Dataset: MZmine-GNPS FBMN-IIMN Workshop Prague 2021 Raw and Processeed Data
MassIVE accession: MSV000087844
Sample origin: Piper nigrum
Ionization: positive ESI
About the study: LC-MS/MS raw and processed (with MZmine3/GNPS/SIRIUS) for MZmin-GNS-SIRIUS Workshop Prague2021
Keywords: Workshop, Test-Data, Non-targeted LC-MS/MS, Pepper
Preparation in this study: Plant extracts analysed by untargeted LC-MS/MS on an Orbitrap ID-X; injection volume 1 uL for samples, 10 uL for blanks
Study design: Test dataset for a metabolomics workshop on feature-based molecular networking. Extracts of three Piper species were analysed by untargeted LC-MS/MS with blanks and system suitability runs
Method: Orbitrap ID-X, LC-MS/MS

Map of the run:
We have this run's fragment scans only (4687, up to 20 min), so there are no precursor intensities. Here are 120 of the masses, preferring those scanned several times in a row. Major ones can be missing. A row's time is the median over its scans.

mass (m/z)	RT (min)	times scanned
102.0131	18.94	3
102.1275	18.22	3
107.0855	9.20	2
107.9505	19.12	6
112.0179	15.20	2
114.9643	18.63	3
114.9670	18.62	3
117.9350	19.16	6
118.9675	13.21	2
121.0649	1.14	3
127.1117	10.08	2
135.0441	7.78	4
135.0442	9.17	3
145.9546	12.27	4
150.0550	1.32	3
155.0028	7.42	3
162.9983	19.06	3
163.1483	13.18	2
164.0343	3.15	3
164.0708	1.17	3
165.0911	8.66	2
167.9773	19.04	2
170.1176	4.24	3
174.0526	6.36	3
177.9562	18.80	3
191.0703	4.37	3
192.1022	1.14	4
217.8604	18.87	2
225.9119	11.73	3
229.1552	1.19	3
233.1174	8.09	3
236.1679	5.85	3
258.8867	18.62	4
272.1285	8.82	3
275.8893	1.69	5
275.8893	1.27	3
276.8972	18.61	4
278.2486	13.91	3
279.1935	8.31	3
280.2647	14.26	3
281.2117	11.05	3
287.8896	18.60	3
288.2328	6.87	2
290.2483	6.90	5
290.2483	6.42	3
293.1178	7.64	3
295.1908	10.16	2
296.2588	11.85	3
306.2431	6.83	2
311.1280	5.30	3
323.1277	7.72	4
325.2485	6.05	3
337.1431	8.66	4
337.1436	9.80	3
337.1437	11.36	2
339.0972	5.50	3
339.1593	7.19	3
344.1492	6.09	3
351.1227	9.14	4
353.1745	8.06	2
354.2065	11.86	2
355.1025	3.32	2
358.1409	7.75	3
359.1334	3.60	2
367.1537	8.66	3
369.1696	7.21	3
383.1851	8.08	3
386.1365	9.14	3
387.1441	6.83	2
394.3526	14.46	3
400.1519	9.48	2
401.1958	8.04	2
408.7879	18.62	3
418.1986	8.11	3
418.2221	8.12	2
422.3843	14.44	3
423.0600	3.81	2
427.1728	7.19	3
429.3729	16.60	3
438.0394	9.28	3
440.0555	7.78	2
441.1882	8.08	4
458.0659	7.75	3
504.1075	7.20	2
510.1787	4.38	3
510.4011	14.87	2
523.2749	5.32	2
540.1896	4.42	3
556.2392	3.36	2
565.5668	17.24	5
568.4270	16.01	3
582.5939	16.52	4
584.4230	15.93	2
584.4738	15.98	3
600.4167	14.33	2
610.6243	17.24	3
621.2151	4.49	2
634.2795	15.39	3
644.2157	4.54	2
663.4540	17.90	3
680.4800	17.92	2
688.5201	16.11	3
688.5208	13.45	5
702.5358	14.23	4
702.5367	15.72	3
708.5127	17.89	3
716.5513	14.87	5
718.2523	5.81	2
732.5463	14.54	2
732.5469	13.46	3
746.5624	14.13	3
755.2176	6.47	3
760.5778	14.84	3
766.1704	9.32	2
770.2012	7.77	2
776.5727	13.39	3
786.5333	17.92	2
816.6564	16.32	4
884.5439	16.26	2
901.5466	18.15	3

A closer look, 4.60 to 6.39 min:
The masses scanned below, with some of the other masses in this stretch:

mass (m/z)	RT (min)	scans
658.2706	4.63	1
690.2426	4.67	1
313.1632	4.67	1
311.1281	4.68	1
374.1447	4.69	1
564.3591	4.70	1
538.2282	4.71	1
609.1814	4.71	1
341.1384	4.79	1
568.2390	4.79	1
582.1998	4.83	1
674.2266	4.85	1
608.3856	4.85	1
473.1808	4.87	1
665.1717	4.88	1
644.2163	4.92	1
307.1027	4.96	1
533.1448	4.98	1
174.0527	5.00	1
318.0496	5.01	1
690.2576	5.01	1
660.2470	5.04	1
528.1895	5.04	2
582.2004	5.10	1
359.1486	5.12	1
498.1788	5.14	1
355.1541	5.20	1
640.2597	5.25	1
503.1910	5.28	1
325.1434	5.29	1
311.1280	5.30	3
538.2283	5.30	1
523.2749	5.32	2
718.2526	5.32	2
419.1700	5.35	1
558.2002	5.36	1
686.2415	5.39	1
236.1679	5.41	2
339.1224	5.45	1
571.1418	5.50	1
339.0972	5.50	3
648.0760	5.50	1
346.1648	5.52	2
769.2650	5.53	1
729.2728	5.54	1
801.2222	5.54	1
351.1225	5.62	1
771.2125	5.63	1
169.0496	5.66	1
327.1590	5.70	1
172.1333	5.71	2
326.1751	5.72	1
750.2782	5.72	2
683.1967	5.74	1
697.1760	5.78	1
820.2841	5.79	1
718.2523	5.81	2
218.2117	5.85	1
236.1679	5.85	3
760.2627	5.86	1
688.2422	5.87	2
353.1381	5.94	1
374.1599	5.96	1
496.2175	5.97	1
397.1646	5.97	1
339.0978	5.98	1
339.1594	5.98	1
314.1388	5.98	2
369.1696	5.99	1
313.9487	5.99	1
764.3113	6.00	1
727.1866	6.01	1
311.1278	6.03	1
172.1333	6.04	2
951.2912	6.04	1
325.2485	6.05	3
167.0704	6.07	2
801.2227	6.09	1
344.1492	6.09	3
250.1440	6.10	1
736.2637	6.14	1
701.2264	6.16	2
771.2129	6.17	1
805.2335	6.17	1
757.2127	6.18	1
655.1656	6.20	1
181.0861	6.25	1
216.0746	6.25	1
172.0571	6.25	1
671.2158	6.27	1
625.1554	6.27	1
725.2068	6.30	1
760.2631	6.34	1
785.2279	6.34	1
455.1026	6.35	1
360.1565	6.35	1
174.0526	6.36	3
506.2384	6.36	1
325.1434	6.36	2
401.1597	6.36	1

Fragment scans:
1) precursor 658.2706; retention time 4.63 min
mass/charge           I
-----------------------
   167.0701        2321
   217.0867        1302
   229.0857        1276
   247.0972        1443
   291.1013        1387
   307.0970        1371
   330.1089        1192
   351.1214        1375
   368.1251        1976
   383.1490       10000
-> C30H44NO15+; most likely C30H40O15 as [M+NH4]+. No structure assigned.

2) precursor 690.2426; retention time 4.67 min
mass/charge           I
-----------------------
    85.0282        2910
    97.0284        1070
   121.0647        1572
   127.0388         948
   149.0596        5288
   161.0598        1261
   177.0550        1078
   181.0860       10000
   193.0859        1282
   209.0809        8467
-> Candidate ion formulas, none certain: C26H44NO20+, score 0.16. Small ions: 127.0388 C6H7O3+, 121.0647 C8H9O+, 97.0284 C5H5O2+, 85.0282 C4H5O2+.

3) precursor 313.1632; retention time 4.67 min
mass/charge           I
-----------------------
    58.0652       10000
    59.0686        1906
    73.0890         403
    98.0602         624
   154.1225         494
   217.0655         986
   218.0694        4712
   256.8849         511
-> Small ions: 98.0602 C5H8NO+, 58.0652 C3H8N+.

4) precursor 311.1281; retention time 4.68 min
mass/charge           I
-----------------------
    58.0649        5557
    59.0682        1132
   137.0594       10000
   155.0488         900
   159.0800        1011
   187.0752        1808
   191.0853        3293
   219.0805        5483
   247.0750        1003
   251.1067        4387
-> C19H19O4+; most likely C19H18O4 as [M+H]+. No structure assigned. (p = 0.76).
Peaks: 137.0594 C8H9O2+; 155.0488 C11H7O+; 159.0800 C11H11O+; 187.0752 C12H11O2+; 191.0853 C15H11+; 219.0805 C16H11O+ loss of C3H8O3; 247.0750 C17H11O2+; 251.1067 C17H15O2+ loss of C2H4O2

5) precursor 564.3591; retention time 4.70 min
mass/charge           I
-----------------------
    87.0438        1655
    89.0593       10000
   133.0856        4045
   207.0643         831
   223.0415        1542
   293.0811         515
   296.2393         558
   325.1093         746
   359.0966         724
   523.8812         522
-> [M+NH4]+ of C24H50O13; best candidate, uncertain: dodecaethylene glycol, OCCOCCOCCOCCOCCOCCOCCOCCOCCOCCOCCOCCO. (p = 0.55).
Peaks: 87.0438 C4H7O2+; 89.0593 C4H9O2+; 133.0856 C6H13O3+; 207.0643 C11H11O4+
Possible structures for C24H50O13 [M+NH4]+ (probability): dodecaethylene glycol, OCCOCCOCCOCCOCCOCCOCCOCCOCCOCCOCCOCCO (0.55); something else (0.45)

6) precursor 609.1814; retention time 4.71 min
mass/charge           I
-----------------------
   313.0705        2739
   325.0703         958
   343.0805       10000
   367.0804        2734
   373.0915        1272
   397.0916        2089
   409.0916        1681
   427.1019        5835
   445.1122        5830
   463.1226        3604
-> Tentatively COc1cc(-c2cc(=O)c3c(O)c(C4OC(CO)C(O)C(O)C4OC4OC(C)C(O)C(O)C4O)c(O)cc3o2)ccc1O or a related isomer (C28H32O15, [M+H]+). (p = 0.52).
Peaks: 313.0705 C17H13O6+; 325.0703 C18H13O6+; 343.0805 C18H15O7+; 367.0804 C20H15O7+; 373.0915 C19H17O8+; 397.0916 C21H17O8+; 427.1019 C22H19O9+; 445.1122 C22H21O10+; 463.1226 C22H23O11+

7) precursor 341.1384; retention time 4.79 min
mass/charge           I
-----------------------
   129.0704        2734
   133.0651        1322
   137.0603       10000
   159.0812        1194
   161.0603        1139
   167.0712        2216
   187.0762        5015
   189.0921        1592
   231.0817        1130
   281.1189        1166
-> The ion is C20H21O5+. This scan alone may not settle the call.

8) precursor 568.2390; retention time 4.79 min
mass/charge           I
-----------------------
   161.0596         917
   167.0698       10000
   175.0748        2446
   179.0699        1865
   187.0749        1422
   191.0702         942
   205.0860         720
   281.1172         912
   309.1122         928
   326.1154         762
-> Tentatively COc1cc(C2Oc3c(OC)cc(C=CCO)cc3C2COC2OC(CO)C(O)C(O)C2O)cc(OC)c1O or a related isomer (C27H34O12, [M+NH4]+). (p = 0.52).
Peaks: 161.0596 C10H9O2+; 167.0698 C9H11O3+; 175.0748 C11H11O2+; 179.0699 C10H11O3+; 187.0749 C12H11O2+; 191.0702 C11H11O3+; 205.0860 C12H13O3+; 281.1172 C18H17O3+; 309.1122 C19H17O4+

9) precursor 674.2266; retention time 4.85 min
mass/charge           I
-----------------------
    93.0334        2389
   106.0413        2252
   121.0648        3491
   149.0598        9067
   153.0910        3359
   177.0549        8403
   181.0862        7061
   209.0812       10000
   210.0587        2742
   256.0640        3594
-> Tentative composition C33H40NO12S+. (p = 0.71).
Peaks: 93.0334 C6H5O+; 106.0413 C7H6O+•; 121.0648 C8H9O+; 149.0598 C9H9O2+; 153.0910 C9H13O2+; 177.0549 C10H9O3+; 181.0862 C10H13O3+; 209.0812 C11H13O4+; 210.0587 C10H12NO2S+; 256.0640 C11H14NO4S+

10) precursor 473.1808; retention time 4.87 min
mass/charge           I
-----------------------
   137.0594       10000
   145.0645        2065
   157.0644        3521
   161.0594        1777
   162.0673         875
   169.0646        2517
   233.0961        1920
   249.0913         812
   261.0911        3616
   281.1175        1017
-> Tentatively COc1cc(C2Oc3ccc(C=CCOC4OC(CO)C(O)C(O)C4O)cc3C2CO)ccc1O or a related isomer (C25H30O10, [M+H-H2O]+). (p = 0.52). Likely class: 2-arylbenzofuran flavonoids.
Peaks: 137.0594 C8H9O2+; 145.0645 C10H9O+; 157.0644 C11H9O+; 161.0594 C10H9O2+; 169.0646 C12H9O+; 233.0961 C17H13O+; 249.0913 C17H13O2+; 261.0911 C18H13O2+; 281.1175 C18H17O3+
Possible structures for C25H30O10 [M+H-H2O]+ (probability): COc1cc(C2Oc3ccc(C=CCOC4OC(CO)C(O)C(O)C4O)cc3C2CO)ccc1O (0.34); something else (0.66)

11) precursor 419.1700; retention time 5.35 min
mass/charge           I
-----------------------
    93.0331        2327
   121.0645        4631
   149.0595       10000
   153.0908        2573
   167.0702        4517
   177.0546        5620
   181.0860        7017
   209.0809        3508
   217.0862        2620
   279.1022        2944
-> C22H27O8+; most likely C22H26O8 as [M+H]+. No structure assigned. (p = 0.76).
Peaks: 93.0331 C6H5O+; 121.0645 C8H9O+; 149.0595 C9H9O2+; 153.0908 C9H13O2+; 167.0702 C9H11O3+; 177.0546 C10H9O3+; 181.0860 C10H13O3+; 209.0809 C11H13O4+; 217.0862 C13H13O3+
Possible structures (probability): syringaresinol, COc1cc(C2OCC3C(c4cc(OC)c(O)c(OC)c4)OCC23)cc(OC)c1O as [M+H]+ (0.20); COC1=CC(=CC(CO)C(C=C2C=C(OC)C(=O)C(OC)=C2)CO)C=C(OC)C1=O as [M+H]+ (0.13); COc1cc(C(O)C(CO)Oc2c(OC)cc(C=CCO)cc2OC)cc(OC)c1O as [M+H-H2O]+ (0.03); something else (0.64)

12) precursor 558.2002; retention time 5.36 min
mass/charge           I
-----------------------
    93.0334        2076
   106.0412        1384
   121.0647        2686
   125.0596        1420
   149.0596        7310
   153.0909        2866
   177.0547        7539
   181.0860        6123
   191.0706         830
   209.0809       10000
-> C25H36NO11S+; most likely C25H32O11S as [M+NH4]+. No structure assigned. (p = 0.83).
Peaks: 93.0334 C6H5O+; 106.0412 C7H6O+•; 121.0647 C8H9O+; 125.0596 C7H9O2+; 149.0596 C9H9O2+; 153.0909 C9H13O2+; 177.0547 C10H9O3+; 181.0860 C10H13O3+; 191.0706 C11H11O3+; 209.0809 C11H13O4+

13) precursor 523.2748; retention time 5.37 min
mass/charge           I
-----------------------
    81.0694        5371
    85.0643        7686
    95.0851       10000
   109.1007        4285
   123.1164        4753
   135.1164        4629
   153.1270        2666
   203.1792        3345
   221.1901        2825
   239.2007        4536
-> Tentative composition C24H43O12+. (p = 0.78).
Peaks: 81.0694 C6H9+; 85.0643 C5H9O+; 95.0851 C7H11+; 109.1007 C8H13+; 123.1164 C9H15+; 135.1164 C10H15+; 153.1270 C10H17O+; 203.1792 C15H23+; 221.1901 C15H25O+; 239.2007 C15H27O2+

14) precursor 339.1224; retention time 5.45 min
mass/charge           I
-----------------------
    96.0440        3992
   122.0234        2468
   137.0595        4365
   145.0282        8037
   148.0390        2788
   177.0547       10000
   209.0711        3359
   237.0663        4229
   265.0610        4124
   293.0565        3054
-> The ion is C20H19O5+. This scan alone may not settle the call. Some main peaks are unassigned, so the spectrum may be mixed.

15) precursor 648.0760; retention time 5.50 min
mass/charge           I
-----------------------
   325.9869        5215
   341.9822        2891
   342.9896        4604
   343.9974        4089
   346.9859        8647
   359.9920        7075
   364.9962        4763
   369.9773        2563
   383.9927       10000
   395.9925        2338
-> No confident match or formula.

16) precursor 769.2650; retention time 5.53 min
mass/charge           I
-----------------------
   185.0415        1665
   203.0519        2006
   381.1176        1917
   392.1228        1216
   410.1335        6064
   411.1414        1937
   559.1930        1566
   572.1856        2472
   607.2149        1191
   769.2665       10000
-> C37H46NaO16+; most likely C37H46O16 as [M+Na]+. No structure assigned. Another ion of the same compound would help confirm this. (p = 0.84).
Peaks: 185.0415 C6H10NaO5+; 203.0519 C6H12NaO6+; 381.1176 C18H21O9+; 559.1930 C30H32NaO9+; 769.2665 C37H46NaO16+ (precursor)

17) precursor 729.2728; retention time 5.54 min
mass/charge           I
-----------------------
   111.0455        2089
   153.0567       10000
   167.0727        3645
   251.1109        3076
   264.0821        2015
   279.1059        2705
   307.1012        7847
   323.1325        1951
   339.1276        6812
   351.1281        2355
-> Tentative composition C37H45O15+. This scan alone may not settle the call. (p = 0.82).
Peaks: 251.1109 C10H19O7+; 279.1059 C11H19O8+; 307.1012 C12H19O9+; 323.1325 C13H23O9+; 339.1276 C13H23O10+; 351.1281 C14H23O10+

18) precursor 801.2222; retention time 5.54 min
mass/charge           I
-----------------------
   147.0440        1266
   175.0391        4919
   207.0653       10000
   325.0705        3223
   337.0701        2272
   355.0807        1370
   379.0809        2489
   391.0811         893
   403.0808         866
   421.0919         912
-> Tentatively COc1cc(C=CC(=O)OC2C(c3c(O)c(C4OC(CO)C(O)C(O)C4O)c4oc(-c5ccc(O)cc5)cc(=O)c4c3O)OC(CO)C(O)C2O)cc(OC)c1O or a related isomer (C38H40O19, [M+H]+). (p = 0.52). Likely class: Flavonoids.
Peaks: 147.0440 C9H7O2+; 175.0391 C10H7O3+; 207.0653 C11H11O4+; 325.0705 C18H13O6+; 337.0701 C19H13O6+; 355.0807 C19H15O7+; 379.0809 C21H15O7+; 391.0811 C22H15O7+; 403.0808 C23H15O7+; 421.0919 C23H17O8+

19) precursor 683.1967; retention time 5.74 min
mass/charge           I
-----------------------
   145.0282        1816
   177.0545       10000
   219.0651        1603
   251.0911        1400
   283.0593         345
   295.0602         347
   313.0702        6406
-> Candidate ion formulas, none certain: C34H35O15+, score 0.81. The first would be C34H34O15 as [M+H]+. If C34H35O15+: assigned ions: 313.0702 C17H13O6+, 251.0911 C13H15O5+, 219.0651 C12H11O4+, 177.0545 C10H9O3+, 145.0282 C9H5O2+.

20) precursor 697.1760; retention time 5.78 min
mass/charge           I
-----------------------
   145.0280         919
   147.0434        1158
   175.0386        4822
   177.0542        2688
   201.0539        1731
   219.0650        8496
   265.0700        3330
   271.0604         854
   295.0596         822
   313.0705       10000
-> Candidate ion formulas, none certain: C34H33O16+, score 0.84. The first would be C34H32O16 as [M+H]+. If C34H33O16+: assigned product ions: 313.0705 C17H13O6+, 295.0596 C17H11O5+, 271.0604 C15H11O5+, 265.0700 C13H13O6+, 219.0650 C12H11O4+, 201.0539 C12H9O3+, 177.0542 C10H9O3+, 175.0386 C10H7O3+, 147.0434 C9H7O2+, 145.0280 C9H5O2+.

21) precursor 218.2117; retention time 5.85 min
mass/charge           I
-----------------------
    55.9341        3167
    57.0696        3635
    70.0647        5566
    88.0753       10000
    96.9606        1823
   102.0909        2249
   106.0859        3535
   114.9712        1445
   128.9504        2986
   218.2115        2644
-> [M+H]+ of C12H27NO2; best candidate, uncertain: 2-[2-hydroxyethyl(octyl)amino]ethanol, CCCCCCCCN(CCO)CCO. (p = 0.56).
Peaks: 57.0696 C4H9+; 70.0647 C4H8N+; 88.0753 C4H10NO+; 102.0909 C5H12NO+; 106.0859 C4H12NO2+; 218.2115 C12H28NO2+ (precursor)
Possible structures (probability): 2-[2-hydroxyethyl(octyl)amino]ethanol, CCCCCCCCN(CCO)CCO as [M+H]+ (0.56); Dodecanoic acid, CCCCCCCCCCCC(=O)O as [M+NH4]+ (0.07); something else (0.37)

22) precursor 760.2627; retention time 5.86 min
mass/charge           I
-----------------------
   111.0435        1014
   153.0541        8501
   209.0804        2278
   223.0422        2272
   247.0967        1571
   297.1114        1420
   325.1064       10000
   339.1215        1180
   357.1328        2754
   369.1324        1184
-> Small ions: 153.0541 C8H9O3+, 111.0435 C6H7O2+.

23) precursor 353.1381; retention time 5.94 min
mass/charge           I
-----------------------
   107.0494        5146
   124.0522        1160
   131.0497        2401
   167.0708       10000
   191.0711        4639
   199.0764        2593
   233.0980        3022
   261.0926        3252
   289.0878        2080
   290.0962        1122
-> Tentative composition C21H21O5+. Another ion of the same compound would help confirm this.

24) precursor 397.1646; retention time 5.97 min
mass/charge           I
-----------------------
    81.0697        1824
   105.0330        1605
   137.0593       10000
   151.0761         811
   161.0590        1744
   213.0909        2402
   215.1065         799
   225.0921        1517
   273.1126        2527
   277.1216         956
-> Tentative composition C21H26NaO6+. Another ion of the same compound would help confirm this. (p = 0.90).
Peaks: 81.0697 C6H9+; 105.0330 C7H5O+; 137.0593 C8H9O2+; 161.0590 C10H9O2+; 213.0909 C14H13O2+; 215.1065 C14H15O2+; 277.1216 C19H17O2+

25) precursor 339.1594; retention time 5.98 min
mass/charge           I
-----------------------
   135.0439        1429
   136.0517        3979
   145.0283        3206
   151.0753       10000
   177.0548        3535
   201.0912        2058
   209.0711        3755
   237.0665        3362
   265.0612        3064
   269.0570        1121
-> Tentative composition C21H23O4+. (p = 0.53).
Peaks: 135.0439 C8H7O2+; 136.0517 C8H8O2+•; 145.0283 C9H5O2+; 151.0753 C9H11O2+; 177.0548 C10H9O3+; 201.0912 C13H13O2+

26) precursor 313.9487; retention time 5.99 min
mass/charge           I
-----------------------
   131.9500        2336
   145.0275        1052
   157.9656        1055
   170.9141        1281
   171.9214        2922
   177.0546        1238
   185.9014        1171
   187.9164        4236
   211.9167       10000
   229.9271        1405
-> Reads as inorganic or metal-containing ion. (p = 0.80)

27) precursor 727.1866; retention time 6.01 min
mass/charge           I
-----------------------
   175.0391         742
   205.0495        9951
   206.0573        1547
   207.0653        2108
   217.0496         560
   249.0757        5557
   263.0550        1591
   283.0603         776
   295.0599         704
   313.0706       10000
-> Candidate ion formulas, none certain: C35H35O17+, score 0.88. The first would be C35H34O17 as [M+H]+. If C35H35O17+: fragments: 313.0706 C17H13O6+, 295.0599 C17H11O5+, 283.0603 C16H11O5+, 263.0550 C13H11O6+, 249.0757 C13H13O5+, 217.0496 C12H9O4+, 207.0653 C11H11O4+, 205.0495 C11H9O4+, 175.0391 C10H7O3+.

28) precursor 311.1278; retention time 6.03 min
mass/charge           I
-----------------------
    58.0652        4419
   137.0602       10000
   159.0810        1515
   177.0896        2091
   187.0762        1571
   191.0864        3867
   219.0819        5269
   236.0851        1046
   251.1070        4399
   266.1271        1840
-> The ion is C19H19O4+. This scan alone may not settle the call.

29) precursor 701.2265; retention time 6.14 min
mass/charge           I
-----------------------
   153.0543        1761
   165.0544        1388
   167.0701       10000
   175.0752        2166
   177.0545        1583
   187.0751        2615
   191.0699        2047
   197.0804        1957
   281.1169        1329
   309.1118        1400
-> Candidate ion formulas, none certain: C31H41O18+, score 0.25. Small ions: 167.0701 C9H11O3+, 153.0543 C8H9O3+.

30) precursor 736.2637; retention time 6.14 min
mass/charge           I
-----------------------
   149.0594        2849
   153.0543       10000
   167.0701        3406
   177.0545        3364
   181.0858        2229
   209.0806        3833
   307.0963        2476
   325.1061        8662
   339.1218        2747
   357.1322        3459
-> Candidate ion formulas, none certain: C31H46NO19+, score 0.34. Small ions: 167.0701 C9H11O3+, 153.0543 C8H9O3+.

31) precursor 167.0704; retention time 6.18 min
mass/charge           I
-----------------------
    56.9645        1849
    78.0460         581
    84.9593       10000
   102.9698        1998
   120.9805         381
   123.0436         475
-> Tentative composition C9H11O3+. This spectrum alone may not be enough to confirm it. Some main peaks are unassigned, so the spectrum may be mixed.

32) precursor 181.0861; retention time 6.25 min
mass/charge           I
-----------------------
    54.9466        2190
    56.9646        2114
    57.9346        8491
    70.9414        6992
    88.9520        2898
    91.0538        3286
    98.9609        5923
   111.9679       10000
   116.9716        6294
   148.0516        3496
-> Tentative composition C10H13O3+. May be an in-source fragment. Some main peaks are unassigned, so the spectrum may be mixed.

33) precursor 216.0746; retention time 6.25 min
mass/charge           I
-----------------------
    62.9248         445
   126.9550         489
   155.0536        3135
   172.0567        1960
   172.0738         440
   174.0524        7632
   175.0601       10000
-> Tentative composition C9H9F3N3+. (p = 0.62). Likely class: Pyridines and derivatives.
Peaks: 155.0536 C8H7F2N+•; 174.0524 C8H7F3N+ loss of CH2N2; 175.0601 C8H8F3N+•
Possible structures for C9H8F3N3 [M+H]+ (probability): 1-[6-(trifluoromethyl)-3-pyridinyl]ethylcyanamide, CC(NC#N)c1ccc(C(F)(F)F)nc1 (0.22); something else (0.78)

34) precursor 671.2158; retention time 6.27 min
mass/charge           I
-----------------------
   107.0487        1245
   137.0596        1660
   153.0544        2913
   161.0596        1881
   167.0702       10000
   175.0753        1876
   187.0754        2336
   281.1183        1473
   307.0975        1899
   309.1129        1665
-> Small ions: 167.0702 C9H11O3+, 153.0544 C8H9O3+, 137.0596 C8H9O2+, 107.0487 C7H7O+.

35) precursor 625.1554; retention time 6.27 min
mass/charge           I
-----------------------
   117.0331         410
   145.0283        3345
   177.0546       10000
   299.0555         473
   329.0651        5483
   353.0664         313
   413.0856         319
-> Tentatively COc1cc(C=CC(=O)OC2C(c3c(O)cc4oc(-c5ccc(O)c(O)c5)cc(=O)c4c3O)OC(CO)C(O)C2O)ccc1O or a related isomer (C31H28O14, [M+H]+). (p = 0.53). Likely class: Flavonoids.
Peaks: 117.0331 C8H5O+; 145.0283 C9H5O2+; 177.0546 C10H9O3+; 329.0651 C17H13O7+
Possible structures for C31H28O14 [M+H]+ (probability): COc1cc(C=CC(=O)OC2C(c3c(O)cc4oc(-c5ccc(O)c(O)c5)cc(=O)c4c3O)OC(CO)C(O)C2O)ccc1O (0.22); 2''-O-Feruloylorientin, COc1cc(C=CC(=O)OC2C(c3c(O)cc(O)c4c(=O)cc(-c5ccc(O)c(O)c5)oc34)OC(CO)C(O)C2O)ccc1O (0.04); COc1cc(C=CC(=O)OCC2OC(c3c(O)cc4oc(-c5ccc(O)c(O)c5)cc(=O)c4c3O)C(O)C(O)C2O)ccc1O (0.04); something else (0.70)

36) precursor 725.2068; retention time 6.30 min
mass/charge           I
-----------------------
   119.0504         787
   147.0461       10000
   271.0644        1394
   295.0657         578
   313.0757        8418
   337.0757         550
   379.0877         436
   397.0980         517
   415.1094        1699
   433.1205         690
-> C36H37O16+; most likely C36H36O16 as [M+H]+. No structure assigned.

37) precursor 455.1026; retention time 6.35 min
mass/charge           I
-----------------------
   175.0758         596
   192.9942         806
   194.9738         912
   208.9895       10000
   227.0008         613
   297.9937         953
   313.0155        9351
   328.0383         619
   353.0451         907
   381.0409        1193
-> Candidate ion formulas, none certain: C21H19N4O6S+, score 0.20.

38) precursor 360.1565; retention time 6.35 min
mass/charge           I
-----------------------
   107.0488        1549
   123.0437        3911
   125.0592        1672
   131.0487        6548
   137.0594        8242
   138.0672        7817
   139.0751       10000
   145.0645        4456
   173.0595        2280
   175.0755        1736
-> Candidate ion formulas, none certain: C18H22N3O5+, score 0.19. Small ions: 125.0592 C7H9O2+, 123.0437 C7H7O2+, 107.0488 C7H7O+.

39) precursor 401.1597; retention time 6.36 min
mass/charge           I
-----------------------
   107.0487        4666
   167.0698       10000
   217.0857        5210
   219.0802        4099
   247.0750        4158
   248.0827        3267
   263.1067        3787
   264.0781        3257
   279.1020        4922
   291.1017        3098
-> The ion is C22H25O7+. (p = 1.00).
Peaks: 107.0487 C7H7O+; 167.0698 C9H11O3+; 217.0857 C13H13O3+; 219.0802 C16H11O+; 248.0827 C17H12O2+•; 263.1067 C18H15O2+; 264.0781 C17H12O3+•; 291.1017 C19H15O3+

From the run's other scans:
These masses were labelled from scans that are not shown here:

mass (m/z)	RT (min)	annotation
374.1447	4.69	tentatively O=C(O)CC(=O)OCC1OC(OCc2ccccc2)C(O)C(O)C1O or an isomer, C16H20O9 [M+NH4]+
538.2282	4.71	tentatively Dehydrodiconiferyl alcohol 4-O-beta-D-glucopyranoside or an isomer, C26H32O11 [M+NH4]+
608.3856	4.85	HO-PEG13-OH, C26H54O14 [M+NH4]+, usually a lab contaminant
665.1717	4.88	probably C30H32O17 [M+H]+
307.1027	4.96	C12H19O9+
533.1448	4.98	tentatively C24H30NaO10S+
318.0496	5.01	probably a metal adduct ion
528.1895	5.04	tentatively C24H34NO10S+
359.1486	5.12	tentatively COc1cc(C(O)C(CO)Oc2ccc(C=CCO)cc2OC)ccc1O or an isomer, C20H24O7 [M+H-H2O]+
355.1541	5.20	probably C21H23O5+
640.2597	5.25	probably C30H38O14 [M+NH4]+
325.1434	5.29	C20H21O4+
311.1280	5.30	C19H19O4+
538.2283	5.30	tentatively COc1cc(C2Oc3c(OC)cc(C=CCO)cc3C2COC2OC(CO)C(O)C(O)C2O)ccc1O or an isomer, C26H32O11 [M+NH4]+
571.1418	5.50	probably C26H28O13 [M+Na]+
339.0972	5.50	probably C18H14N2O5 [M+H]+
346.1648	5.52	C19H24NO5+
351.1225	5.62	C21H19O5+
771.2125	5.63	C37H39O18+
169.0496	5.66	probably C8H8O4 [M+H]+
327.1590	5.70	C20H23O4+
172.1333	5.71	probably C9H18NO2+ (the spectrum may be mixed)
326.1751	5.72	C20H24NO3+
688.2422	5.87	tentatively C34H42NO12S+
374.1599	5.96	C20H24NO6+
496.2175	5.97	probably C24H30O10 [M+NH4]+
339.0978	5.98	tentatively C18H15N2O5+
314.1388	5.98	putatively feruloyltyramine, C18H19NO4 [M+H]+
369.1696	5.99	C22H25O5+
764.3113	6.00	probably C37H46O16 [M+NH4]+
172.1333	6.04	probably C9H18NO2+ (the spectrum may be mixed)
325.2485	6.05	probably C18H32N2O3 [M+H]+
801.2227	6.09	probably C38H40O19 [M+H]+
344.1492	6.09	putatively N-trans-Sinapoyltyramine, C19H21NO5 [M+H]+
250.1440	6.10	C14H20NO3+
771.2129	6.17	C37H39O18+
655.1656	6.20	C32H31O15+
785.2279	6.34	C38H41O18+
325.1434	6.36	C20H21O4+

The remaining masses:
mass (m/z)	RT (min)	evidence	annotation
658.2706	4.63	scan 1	probably C30H40O15 [M+NH4]+
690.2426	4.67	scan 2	unknown
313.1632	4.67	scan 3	unknown
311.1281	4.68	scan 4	probably C19H18O4 [M+H]+
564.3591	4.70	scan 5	tentatively dodecaethylene glycol, C24H50O13 [M+NH4]+, usually a lab contaminant
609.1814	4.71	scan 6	tentatively COc1cc(-c2cc(=O)c3c(O)c(C4OC(CO)C(O)C(O)C4OC4OC(C)C(O)C(O)C4O)c(O)cc3o2)ccc1O or an isomer, C28H32O15 [M+H]+
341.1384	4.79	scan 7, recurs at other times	probably C20H21O5+ (perhaps background, or a peak's tail)
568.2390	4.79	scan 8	tentatively COc1cc(C2Oc3c(OC)cc(C=CCO)cc3C2COC2OC(CO)C(O)C(O)C2O)cc(OC)c1O or an isomer, C27H34O12 [M+NH4]+
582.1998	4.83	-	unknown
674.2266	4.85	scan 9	tentatively C33H40NO12S+
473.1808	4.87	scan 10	tentatively COc1cc(C2Oc3ccc(C=CCOC4OC(CO)C(O)C(O)C4O)cc3C2CO)ccc1O or an isomer, C25H30O10 [M+H-H2O]+
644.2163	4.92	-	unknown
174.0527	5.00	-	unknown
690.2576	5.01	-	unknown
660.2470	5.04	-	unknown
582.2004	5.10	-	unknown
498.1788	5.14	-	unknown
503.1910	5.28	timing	probably [M+H-H2O]+ of the molecule that gives 538.2283 (C26H32O11)
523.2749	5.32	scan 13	tentatively C24H43O12+
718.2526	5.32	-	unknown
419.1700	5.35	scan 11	probably C22H26O8 [M+H]+
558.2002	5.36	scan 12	probably C25H32O11S [M+NH4]+
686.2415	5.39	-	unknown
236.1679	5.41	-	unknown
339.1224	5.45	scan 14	probably C20H19O5+ (the spectrum may be mixed)
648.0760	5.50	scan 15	unknown
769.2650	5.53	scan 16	probably C37H46O16 [M+Na]+
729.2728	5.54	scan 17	tentatively C37H45O15+
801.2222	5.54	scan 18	tentatively COc1cc(C=CC(=O)OC2C(c3c(O)c(C4OC(CO)C(O)C(O)C4O)c4oc(-c5ccc(O)cc5)cc(=O)c4c3O)OC(CO)C(O)C2O)cc(OC)c1O or an isomer, C38H40O19 [M+H]+
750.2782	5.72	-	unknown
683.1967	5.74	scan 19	unknown
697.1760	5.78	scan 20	unknown
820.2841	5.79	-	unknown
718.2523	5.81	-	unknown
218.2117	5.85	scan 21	tentatively 2-[2-hydroxyethyl(octyl)amino]ethanol, C12H27NO2 [M+H]+, usually a lab contaminant
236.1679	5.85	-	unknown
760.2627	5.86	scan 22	unknown
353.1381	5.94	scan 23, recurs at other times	tentatively C21H21O5+ (perhaps background, or a peak's tail)
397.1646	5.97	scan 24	tentatively C21H26NaO6+
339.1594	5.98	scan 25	tentatively C21H23O4+
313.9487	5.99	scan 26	probably an inorganic or metal-containing ion
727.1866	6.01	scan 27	unknown
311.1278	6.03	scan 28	probably C19H19O4+
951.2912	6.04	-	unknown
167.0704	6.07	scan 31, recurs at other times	tentatively C9H11O3+ (the spectrum may be mixed) (perhaps background, or a peak's tail)
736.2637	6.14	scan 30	unknown
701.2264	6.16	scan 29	unknown
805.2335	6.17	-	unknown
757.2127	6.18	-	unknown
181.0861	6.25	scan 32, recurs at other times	tentatively C10H13O3+ (the spectrum may be mixed) (perhaps background, or a peak's tail)
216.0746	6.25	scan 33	tentatively C9H9F3N3+
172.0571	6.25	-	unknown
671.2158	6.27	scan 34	unknown
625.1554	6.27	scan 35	tentatively COc1cc(C=CC(=O)OC2C(c3c(O)cc4oc(-c5ccc(O)c(O)c5)cc(=O)c4c3O)OC(CO)C(O)C2O)ccc1O or an isomer, C31H28O14 [M+H]+
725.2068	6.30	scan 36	probably C36H36O16 [M+H]+
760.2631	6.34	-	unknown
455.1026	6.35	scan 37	unknown
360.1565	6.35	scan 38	unknown
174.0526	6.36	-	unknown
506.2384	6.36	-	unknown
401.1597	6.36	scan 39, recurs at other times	C22H25O7+ (perhaps background, or a peak's tail)

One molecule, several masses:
- At 5.30 min, 2 masses probably come from one molecule, tentatively COc1cc(C2Oc3c(OC)cc(C=CCO)cc3C2COC2OC(CO)C(O)C(O)C2O)ccc1O or an isomer (C26H32O11): 538.2283 [M+NH4]+ and 503.1910 [M+H-H2O]+.